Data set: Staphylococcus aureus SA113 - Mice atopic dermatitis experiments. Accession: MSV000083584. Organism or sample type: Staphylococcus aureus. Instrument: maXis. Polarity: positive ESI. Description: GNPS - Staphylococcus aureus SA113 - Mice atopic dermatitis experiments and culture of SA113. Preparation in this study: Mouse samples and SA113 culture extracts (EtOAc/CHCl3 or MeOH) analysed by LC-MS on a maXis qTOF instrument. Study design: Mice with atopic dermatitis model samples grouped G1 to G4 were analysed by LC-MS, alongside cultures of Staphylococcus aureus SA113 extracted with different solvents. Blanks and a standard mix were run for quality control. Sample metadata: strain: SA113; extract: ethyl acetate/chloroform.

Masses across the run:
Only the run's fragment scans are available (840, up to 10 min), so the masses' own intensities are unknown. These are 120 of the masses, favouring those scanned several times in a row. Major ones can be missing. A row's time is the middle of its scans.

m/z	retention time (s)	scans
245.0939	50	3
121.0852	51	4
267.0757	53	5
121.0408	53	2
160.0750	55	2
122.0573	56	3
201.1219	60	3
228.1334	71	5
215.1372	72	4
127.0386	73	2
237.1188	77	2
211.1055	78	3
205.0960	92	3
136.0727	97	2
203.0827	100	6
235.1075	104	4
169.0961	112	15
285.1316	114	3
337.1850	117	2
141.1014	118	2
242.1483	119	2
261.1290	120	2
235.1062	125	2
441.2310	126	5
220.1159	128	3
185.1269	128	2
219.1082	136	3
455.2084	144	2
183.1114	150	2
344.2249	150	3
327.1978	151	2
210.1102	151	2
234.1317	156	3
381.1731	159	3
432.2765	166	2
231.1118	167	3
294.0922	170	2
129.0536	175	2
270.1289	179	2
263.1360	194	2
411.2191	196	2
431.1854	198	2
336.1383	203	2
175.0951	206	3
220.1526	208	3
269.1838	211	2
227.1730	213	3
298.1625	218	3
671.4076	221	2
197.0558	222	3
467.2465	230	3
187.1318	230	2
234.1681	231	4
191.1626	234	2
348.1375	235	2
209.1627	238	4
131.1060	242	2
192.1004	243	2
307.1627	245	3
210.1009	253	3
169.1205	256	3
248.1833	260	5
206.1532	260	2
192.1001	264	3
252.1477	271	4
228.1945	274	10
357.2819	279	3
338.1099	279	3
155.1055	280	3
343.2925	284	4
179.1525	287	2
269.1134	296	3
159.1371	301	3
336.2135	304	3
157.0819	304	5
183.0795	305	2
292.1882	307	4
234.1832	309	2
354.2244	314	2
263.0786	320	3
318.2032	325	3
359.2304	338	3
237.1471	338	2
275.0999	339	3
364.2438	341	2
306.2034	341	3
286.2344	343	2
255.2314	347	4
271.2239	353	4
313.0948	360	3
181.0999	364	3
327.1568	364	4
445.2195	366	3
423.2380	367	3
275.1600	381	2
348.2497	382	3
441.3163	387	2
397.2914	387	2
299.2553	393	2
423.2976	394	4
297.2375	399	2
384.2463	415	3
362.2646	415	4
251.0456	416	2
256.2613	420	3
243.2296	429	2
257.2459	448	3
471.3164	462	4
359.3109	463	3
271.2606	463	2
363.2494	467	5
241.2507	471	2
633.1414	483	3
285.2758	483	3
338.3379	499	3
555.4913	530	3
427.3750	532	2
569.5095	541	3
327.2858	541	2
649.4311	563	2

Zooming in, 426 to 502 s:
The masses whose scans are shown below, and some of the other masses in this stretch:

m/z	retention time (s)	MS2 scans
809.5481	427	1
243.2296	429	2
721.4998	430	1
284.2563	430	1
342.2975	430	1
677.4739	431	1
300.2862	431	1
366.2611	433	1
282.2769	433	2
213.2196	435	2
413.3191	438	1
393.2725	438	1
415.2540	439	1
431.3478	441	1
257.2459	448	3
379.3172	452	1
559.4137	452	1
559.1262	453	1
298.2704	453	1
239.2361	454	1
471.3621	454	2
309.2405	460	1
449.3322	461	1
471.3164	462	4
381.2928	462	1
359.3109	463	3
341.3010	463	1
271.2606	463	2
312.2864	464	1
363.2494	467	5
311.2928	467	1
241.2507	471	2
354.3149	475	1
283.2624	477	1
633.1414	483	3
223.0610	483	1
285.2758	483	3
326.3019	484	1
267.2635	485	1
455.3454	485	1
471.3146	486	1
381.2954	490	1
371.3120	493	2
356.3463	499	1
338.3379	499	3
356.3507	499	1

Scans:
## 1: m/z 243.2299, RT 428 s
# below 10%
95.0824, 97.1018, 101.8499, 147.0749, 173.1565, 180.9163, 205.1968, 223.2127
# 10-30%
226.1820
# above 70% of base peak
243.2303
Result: Ion formula probably C15H31O2+. A better scan would help confirm this.

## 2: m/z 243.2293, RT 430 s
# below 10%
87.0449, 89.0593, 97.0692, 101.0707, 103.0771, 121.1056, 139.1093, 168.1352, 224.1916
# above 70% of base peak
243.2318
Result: C15H31O2+; most likely C15H30O2 as [M+H]+. No structure assigned.

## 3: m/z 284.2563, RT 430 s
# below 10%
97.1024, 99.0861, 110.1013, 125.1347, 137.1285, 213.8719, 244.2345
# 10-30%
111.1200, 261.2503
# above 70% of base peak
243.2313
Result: Ion formula probably C17H34NO2+. This ion alone may not settle the call. Estimated probability 0.76.
Peak formulas, by exact mass:
  97.1024 C7H13+
  243.2313 C15H31O2+

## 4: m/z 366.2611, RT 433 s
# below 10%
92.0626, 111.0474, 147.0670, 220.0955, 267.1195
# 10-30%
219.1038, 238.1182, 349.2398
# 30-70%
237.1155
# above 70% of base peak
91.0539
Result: Ion formula probably C21H36NO4+. Estimated probability 0.86.
Peak formulas, by exact mass:
  91.0539 C7H7+
  147.0670 C6H11O4+
  349.2398 C21H33O4+

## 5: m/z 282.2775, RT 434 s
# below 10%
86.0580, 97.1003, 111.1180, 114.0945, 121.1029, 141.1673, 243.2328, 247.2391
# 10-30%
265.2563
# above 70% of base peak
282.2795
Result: Ion formula probably C18H36NO+.

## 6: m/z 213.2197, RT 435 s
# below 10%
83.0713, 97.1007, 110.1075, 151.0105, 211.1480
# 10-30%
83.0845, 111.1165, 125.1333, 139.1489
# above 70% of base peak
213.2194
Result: C14H29O+; most likely C14H28O as [M+H]+. No structure assigned. Estimated probability 0.84.
Peak formulas, by exact mass:
  83.0845 C6H11+
  97.1007 C7H13+
  111.1165 C8H15+
  125.1333 C9H17+
  139.1489 C10H19+
  213.2194 precursor

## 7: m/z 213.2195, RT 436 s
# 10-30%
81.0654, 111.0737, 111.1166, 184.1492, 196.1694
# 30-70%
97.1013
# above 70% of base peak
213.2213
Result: Likely the lipid FOH 14:1 (C14H28O, [M+H]+).

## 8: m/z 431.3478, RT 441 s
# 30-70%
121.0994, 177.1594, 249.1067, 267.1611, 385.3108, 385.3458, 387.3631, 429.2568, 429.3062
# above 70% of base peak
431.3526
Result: Ion formula probably C28H47O3+. A better scan would help confirm this. Much of the strong signal is not assigned to this ion.

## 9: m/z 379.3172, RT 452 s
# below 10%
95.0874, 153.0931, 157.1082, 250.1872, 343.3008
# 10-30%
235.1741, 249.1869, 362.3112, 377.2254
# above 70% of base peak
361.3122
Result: Ion formula probably C24H43O3+. Estimated probability 0.84.
Peak formulas, by exact mass:
  249.1869 C16H25O2+
  343.3008 C24H39O+
  361.3122 C24H41O2+
Candidates for C24H42O3 [M+H]+, with the chance of each:
  CCCCCc1oc(CCCCCCCCCCCCC(=O)O)c(C)c1C (0.15)
  not listed (0.85)

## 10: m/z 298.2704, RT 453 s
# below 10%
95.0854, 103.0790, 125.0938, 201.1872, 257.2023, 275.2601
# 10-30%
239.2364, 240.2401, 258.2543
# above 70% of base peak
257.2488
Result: Ion formula C18H36NO2+; adduct and structure open. Estimated probability 0.95.
Peak formulas, by exact mass:
  239.2364 C16H31O+
  257.2488 C16H33O2+

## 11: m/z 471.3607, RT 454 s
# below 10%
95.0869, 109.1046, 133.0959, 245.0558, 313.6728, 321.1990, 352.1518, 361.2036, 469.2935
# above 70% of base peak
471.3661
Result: Small ions: 133.0959 C5H13N2O2+, 95.0869 C7H11+.

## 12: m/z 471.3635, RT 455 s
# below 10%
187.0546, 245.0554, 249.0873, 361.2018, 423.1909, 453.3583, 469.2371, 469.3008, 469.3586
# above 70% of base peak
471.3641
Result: Losses from the precursor: H2O to 453.3583.

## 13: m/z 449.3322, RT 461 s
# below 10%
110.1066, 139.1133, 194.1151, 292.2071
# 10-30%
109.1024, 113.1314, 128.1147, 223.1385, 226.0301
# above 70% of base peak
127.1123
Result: C24H50O5P+; most likely C24H49O5P as [M+H]+. No structure assigned. This ion alone may not settle the call. Estimated probability 0.88.
Peak formulas, by exact mass:
  109.1024 C8H13+
  113.1314 C8H17+
  127.1123 C8H15O+
  139.1133 C9H15O+

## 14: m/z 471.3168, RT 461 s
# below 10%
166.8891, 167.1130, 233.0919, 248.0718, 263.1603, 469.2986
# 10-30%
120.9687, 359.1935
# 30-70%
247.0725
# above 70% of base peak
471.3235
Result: Comes out with scan 13, and the two masses fit one molecule, C24H49O5P, as [M+H]+ there and [M+Na]+ here. The ion is then C24H49NaO5P+.

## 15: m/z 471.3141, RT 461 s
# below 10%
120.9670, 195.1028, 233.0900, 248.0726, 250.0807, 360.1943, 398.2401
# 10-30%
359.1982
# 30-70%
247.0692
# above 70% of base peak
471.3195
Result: Comes out with scan 13, and together they fit one molecule, C24H49O5P, as [M+H]+ there and [M+Na]+ here. The ion is then C24H49NaO5P+.

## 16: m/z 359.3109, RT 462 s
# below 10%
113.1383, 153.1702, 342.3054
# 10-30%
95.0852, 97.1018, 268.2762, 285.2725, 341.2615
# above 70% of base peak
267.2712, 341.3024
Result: Tentatively the lipid MG 18:0 (C21H42O4, [M+H]+). A better scan would help confirm this. Estimated probability 0.60.
Peak formulas, by exact mass:
  95.0852 C7H11+
  97.1018 C7H13+
  267.2712 C18H35O+
  341.3024 C21H41O3+

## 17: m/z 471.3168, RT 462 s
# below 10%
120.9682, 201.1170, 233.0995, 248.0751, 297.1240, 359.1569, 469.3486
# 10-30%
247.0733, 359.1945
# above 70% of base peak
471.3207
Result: Elutes with scan 13, and together they fit one molecule, C24H49O5P, as [M+H]+ there and [M+Na]+ here. That would make the ion C24H49NaO5P+.

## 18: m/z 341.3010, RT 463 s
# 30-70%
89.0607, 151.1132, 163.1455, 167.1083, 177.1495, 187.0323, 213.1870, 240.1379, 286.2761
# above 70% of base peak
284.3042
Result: Ion formula probably C21H41O3+. This ion alone may not settle the call.

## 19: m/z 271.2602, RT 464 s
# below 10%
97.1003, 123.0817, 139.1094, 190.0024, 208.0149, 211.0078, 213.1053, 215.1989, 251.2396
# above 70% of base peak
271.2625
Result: Ion formula probably C17H35O2+.

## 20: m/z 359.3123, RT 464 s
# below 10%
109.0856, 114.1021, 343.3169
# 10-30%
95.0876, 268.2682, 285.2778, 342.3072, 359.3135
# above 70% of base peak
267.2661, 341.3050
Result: Tentatively the lipid MG 18:0 (C21H42O4, [M+H]+). A better scan would help confirm this. Estimated probability 0.60.
Peak formulas, by exact mass:
  267.2661 C18H35O+
  285.2778 C18H37O2+
  341.3050 C21H41O3+
  359.3135 precursor

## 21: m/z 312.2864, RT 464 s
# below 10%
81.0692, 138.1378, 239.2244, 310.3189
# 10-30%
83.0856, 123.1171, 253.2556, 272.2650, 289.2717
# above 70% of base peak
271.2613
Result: Ion formula probably C19H38NO2+. Estimated probability 0.82.
Peak formulas, by exact mass:
  81.0692 C6H9+
  83.0856 C6H11+
  123.1171 C9H15+
  253.2556 C17H33O+
  271.2613 C17H35O2+

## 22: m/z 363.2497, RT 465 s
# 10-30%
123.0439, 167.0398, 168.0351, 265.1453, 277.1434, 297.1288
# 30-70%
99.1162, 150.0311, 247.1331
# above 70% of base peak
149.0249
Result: C22H35O4+; most likely C22H34O4 as [M+H]+. No structure assigned. Estimated probability 0.95.
Peak formulas, by exact mass:
  99.1162 C7H15+
  123.0439 C7H7O2+
  149.0249 C8H5O3+
  247.1331 C15H19O3+
  265.1453 C15H21O4+
  277.1434 C16H21O4+
Candidates for C22H34O4 [M+H]+, with the chance of each:
  Diisoheptyl phthalate, CC(C)CCCCOC(=O)c1ccccc1C(=O)OCCCCC(C)C (0.24)
  Diheptyl phthalate, CCCCCCCOC(=O)c1ccccc1C(=O)OCCCCCCC (0.13)
  bis(4-methylhexyl) benzene-1,2-dicarboxylate, CCC(C)CCCOC(=O)c1ccccc1C(=O)OCCCC(C)CC (0.08)
  bis(4,4-dimethylpentyl) benzene-1,2-dicarboxylate, CC(C)(C)CCCOC(=O)c1ccccc1C(=O)OCCCC(C)(C)C (0.06)
  bis(2,4-dimethylpentan-3-yl) benzene-1,2-dicarboxylate, CC(C)C(OC(=O)c1ccccc1C(=O)OC(C(C)C)C(C)C)C(C)C (0.04)
  not listed (0.45)

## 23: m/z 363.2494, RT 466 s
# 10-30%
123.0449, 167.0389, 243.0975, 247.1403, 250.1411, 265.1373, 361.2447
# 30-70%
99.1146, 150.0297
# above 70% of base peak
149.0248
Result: Ion formula C22H35O4+; adduct and structure open. A better scan would help confirm this.

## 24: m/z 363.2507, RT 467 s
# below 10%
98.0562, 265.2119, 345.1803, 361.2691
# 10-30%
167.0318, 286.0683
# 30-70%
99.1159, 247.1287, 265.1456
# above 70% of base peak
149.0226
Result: C22H35O4+; most likely C22H34O4 as [M+H]+. No structure assigned. Estimated probability 0.70. Class: Benzene and substituted derivatives. A better scan would help confirm this.
Peak formulas, by exact mass:
  99.1159 C7H15+
  149.0226 C8H5O3+
  265.1456 C15H21O4+
Candidates for C22H34O4 [M+H]+, with the chance of each:
  Diheptyl phthalate, CCCCCCCOC(=O)c1ccccc1C(=O)OCCCCCCC (0.14)
  Diisoheptyl phthalate, CC(C)CCCCOC(=O)c1ccccc1C(=O)OCCCCC(C)C (0.06)
  not listed (0.80)

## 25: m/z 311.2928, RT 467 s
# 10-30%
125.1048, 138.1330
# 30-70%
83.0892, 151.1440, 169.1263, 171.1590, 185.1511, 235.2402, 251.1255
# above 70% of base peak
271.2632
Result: Ion formula probably C20H39O2+. Much of the strong signal is not assigned to this ion.

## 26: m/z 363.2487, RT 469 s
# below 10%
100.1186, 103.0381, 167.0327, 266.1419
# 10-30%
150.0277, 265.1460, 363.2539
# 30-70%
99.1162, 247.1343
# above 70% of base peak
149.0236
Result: C22H35O4+; most likely C22H34O4 as [M+H]+. No structure assigned. Estimated probability 0.96.
Peak formulas, by exact mass:
  99.1162 C7H15+
  103.0381 C4H7O3+
  149.0236 C8H5O3+
  167.0327 C8H7O4+
  247.1343 C15H19O3+
  265.1460 C15H21O4+
  363.2539 precursor
Candidates for C22H34O4 [M+H]+, with the chance of each:
  Diisoheptyl phthalate, CC(C)CCCCOC(=O)c1ccccc1C(=O)OCCCCC(C)C (0.24)
  Diheptyl phthalate, CCCCCCCOC(=O)c1ccccc1C(=O)OCCCCCCC (0.13)
  bis(4-methylhexyl) benzene-1,2-dicarboxylate, CCC(C)CCCOC(=O)c1ccccc1C(=O)OCCCC(C)CC (0.08)
  bis(4,4-dimethylpentyl) benzene-1,2-dicarboxylate, CC(C)(C)CCCOC(=O)c1ccccc1C(=O)OCCCC(C)(C)C (0.06)
  bis(2,4-dimethylpentan-3-yl) benzene-1,2-dicarboxylate, CC(C)C(OC(=O)c1ccccc1C(=O)OC(C(C)C)C(C)C)C(C)C (0.04)
  not listed (0.45)

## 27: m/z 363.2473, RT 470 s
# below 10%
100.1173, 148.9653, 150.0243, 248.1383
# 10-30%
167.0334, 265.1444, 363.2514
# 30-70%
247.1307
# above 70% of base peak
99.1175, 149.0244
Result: Ion formula probably C22H35O4+. A better scan would help confirm this. Estimated probability 0.81.
Peak formulas, by exact mass:
  99.1175 C7H15+
  149.0244 C8H5O3+
  167.0334 C8H7O4+
  265.1444 C15H21O4+
  363.2514 precursor
Candidates for C22H34O4 [M+H]+, with the chance of each:
  Diheptyl phthalate, CCCCCCCOC(=O)c1ccccc1C(=O)OCCCCCCC (0.11)
  Diisoheptyl phthalate, CC(C)CCCCOC(=O)c1ccccc1C(=O)OCCCCC(C)C (0.05)
  not listed (0.84)

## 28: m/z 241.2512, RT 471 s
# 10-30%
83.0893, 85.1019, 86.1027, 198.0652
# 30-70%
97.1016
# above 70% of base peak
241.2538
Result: C16H33O+; most likely C16H32O as [M+H]+. No structure assigned. Estimated probability 0.72.
Peak formulas, by exact mass:
  85.1019 C6H13+
  97.1016 C7H13+
  241.2538 precursor

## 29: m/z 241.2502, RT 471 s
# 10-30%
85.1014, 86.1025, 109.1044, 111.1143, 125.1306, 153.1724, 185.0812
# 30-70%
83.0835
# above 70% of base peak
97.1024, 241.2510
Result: Ion formula probably C16H33O+.

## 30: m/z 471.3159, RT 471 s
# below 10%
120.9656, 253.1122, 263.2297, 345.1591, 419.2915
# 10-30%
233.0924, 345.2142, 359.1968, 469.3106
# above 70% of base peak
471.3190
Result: Appears at about the same time as scan 13, and together they fit one molecule, C24H49O5P, as [M+H]+ there and [M+Na]+ here. So this ion is probably C24H49NaO5P+.

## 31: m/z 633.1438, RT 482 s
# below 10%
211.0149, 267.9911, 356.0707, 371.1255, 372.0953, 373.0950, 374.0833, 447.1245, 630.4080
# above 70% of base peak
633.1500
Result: Ion formula probably C27H30NaO16+. A better scan would help confirm this. Estimated probability 0.72.
Peak formulas, by exact mass:
  447.1245 C20H24NaO10+
  633.1500 precursor

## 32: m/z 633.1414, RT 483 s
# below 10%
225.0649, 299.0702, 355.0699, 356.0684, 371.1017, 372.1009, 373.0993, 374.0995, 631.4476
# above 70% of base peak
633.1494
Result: Ion formula probably C27H30NaO16+. A better scan would help confirm this. Estimated probability 0.81.

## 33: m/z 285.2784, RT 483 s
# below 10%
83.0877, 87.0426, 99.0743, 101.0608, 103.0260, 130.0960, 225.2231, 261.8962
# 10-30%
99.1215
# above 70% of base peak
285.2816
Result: Ion formula C18H37O2+; adduct and structure open. A better scan would help confirm this.

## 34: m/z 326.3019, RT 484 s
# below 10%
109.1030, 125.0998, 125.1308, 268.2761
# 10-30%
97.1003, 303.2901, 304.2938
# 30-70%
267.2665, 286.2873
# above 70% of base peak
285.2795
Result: Ion formula C20H40NO2+; adduct and structure open. Estimated probability 0.95.
Peak formulas, by exact mass:
  97.1003 C7H13+
  109.1030 C8H13+
  267.2665 C18H35O+
  285.2795 C18H37O2+

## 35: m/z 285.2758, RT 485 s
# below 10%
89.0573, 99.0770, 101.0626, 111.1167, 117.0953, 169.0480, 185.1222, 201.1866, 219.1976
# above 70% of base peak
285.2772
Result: Ion formula probably C18H37O2+. A better scan would help confirm this.

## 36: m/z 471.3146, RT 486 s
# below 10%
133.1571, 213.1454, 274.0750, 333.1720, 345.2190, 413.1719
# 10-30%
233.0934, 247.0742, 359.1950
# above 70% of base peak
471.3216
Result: Ion formula probably C24H49NaO5P+.

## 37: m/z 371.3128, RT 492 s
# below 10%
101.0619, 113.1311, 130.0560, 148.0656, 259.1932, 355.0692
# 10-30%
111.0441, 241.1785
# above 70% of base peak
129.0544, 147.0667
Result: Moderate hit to Di(2-ethylhexyl) adipate, CCCCC(CC)COC(=O)CCCCC(=O)OCC(CC)CCCC; C22H42O4 as [M+H]+. The formula is firmer than the structure.
Peak formulas, by exact mass:
  111.0441 C6H7O2+
  129.0544 C6H9O3+
  147.0667 C6H11O4+
  241.1785 C14H25O3+
  259.1932 C14H27O4+

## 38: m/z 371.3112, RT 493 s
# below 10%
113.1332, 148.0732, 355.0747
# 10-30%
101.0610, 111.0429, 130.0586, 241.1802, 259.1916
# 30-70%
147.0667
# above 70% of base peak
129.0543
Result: [M+H]+ of C22H42O4, probably Di(2-ethylhexyl) adipate, CCCCC(CC)COC(=O)CCCCC(=O)OCC(CC)CCCC. Estimated probability 0.71.
Peak formulas, by exact mass:
  101.0610 C5H9O2+
  111.0429 C6H7O2+
  113.1332 C8H17+
  129.0543 C6H9O3+
  147.0667 C6H11O4+
  241.1802 C14H25O3+
  259.1916 C14H27O4+
Candidates for C22H42O4 [M+H]+, with the chance of each:
  Di(2-ethylhexyl) adipate, CCCCC(CC)COC(=O)CCCCC(=O)OCC(CC)CCCC (0.71)
  bis(2,2,4-trimethylpentyl) hexanedioate, CC(C)CC(C)(C)COC(=O)CCCCC(=O)OCC(C)(C)CC(C)C (0.05)
  Dioctyl adipate, CCCCCCCCOC(=O)CCCCC(=O)OCCCCCCCC (0.04)
  not listed (0.20)

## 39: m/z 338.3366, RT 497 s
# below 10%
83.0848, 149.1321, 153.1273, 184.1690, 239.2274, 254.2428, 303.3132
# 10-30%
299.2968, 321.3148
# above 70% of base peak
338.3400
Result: Ion formula C22H44NO+; adduct and structure open. A better scan would help confirm this.

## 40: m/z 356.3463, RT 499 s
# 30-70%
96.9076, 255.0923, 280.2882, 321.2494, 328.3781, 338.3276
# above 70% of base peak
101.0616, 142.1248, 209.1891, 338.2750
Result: Ion formula probably C22H46NO2+. A better scan would help confirm this.

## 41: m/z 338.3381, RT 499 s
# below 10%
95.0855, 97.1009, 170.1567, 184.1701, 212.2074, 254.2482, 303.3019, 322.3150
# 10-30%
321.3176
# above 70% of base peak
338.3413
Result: C22H44NO+; most likely C22H43NO as [M+H]+. No structure assigned. Estimated probability 0.94.
Peak formulas, by exact mass:
  95.0855 C7H11+
  97.1009 C7H13+
  184.1701 C11H22NO+
  254.2482 C16H32NO+
  321.3176 C22H41O+
  338.3413 precursor

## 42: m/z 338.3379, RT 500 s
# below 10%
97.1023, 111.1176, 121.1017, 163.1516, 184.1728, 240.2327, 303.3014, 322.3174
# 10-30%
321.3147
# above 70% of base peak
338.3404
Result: C22H44NO+; most likely C22H43NO as [M+H]+. No structure assigned. Estimated probability 0.95.
Peak formulas, by exact mass:
  97.1023 C7H13+
  111.1176 C8H15+
  121.1017 C9H13+
  240.2327 C15H30NO+
  321.3147 C22H41O+
  338.3404 precursor

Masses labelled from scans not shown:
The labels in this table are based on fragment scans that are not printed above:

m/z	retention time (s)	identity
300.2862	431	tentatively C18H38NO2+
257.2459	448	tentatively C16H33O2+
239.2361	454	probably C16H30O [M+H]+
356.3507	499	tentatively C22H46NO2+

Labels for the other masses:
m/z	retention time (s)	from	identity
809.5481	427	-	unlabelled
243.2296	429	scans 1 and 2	probably C15H30O2 [M+H]+
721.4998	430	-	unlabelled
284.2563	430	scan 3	tentatively C17H34NO2+
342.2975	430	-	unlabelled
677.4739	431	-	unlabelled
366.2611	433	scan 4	tentatively C21H36NO4+
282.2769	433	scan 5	tentatively C18H36NO+
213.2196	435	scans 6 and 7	likely FOH 14:1, C14H28O [M+H]+
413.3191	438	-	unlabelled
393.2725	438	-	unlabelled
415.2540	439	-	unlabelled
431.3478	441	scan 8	tentatively C28H47O3+ (the spectrum may be mixed)
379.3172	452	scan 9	tentatively C24H43O3+
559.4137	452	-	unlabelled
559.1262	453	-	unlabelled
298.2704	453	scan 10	C18H36NO2+
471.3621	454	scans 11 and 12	unlabelled
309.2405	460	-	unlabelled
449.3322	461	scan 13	probably C24H49O5P [M+H]+
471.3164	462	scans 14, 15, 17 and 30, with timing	probably [M+Na]+ of the molecule that gives 449.3322 (C24H49O5P)
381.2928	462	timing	probably [M+Na]+ of the molecule that gives 359.3109 (tentatively MG 18:0)
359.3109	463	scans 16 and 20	tentatively MG 18:0, C21H42O4 [M+H]+
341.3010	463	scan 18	tentatively C21H41O3+
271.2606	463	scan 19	tentatively C17H35O2+
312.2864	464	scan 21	tentatively C19H38NO2+
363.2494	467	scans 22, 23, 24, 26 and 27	probably C22H34O4 [M+H]+
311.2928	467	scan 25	tentatively C20H39O2+ (the spectrum may be mixed)
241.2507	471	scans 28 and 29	probably C16H32O [M+H]+
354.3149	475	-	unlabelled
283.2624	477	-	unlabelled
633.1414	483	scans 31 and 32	tentatively C27H30NaO16+
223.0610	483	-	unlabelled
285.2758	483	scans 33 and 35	probably C18H37O2+
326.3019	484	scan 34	C20H40NO2+
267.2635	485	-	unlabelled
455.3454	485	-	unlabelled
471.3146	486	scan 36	tentatively C24H49NaO5P+
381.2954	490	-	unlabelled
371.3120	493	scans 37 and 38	likely Di(2-ethylhexyl) adipate, C22H42O4 [M+H]+, usually a lab contaminant
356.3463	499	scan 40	tentatively C22H46NO2+
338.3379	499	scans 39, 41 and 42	probably C22H43NO [M+H]+

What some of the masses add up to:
- At 461 s, 2 masses probably come from one molecule, C24H49O5P: 449.3322 [M+H]+ and 471.3164 [M+Na]+.
- At 463 s, 2 masses probably come from one molecule, tentatively MG 18:0 (C21H42O4): 359.3109 [M+H]+ and 381.2928 [M+Na]+.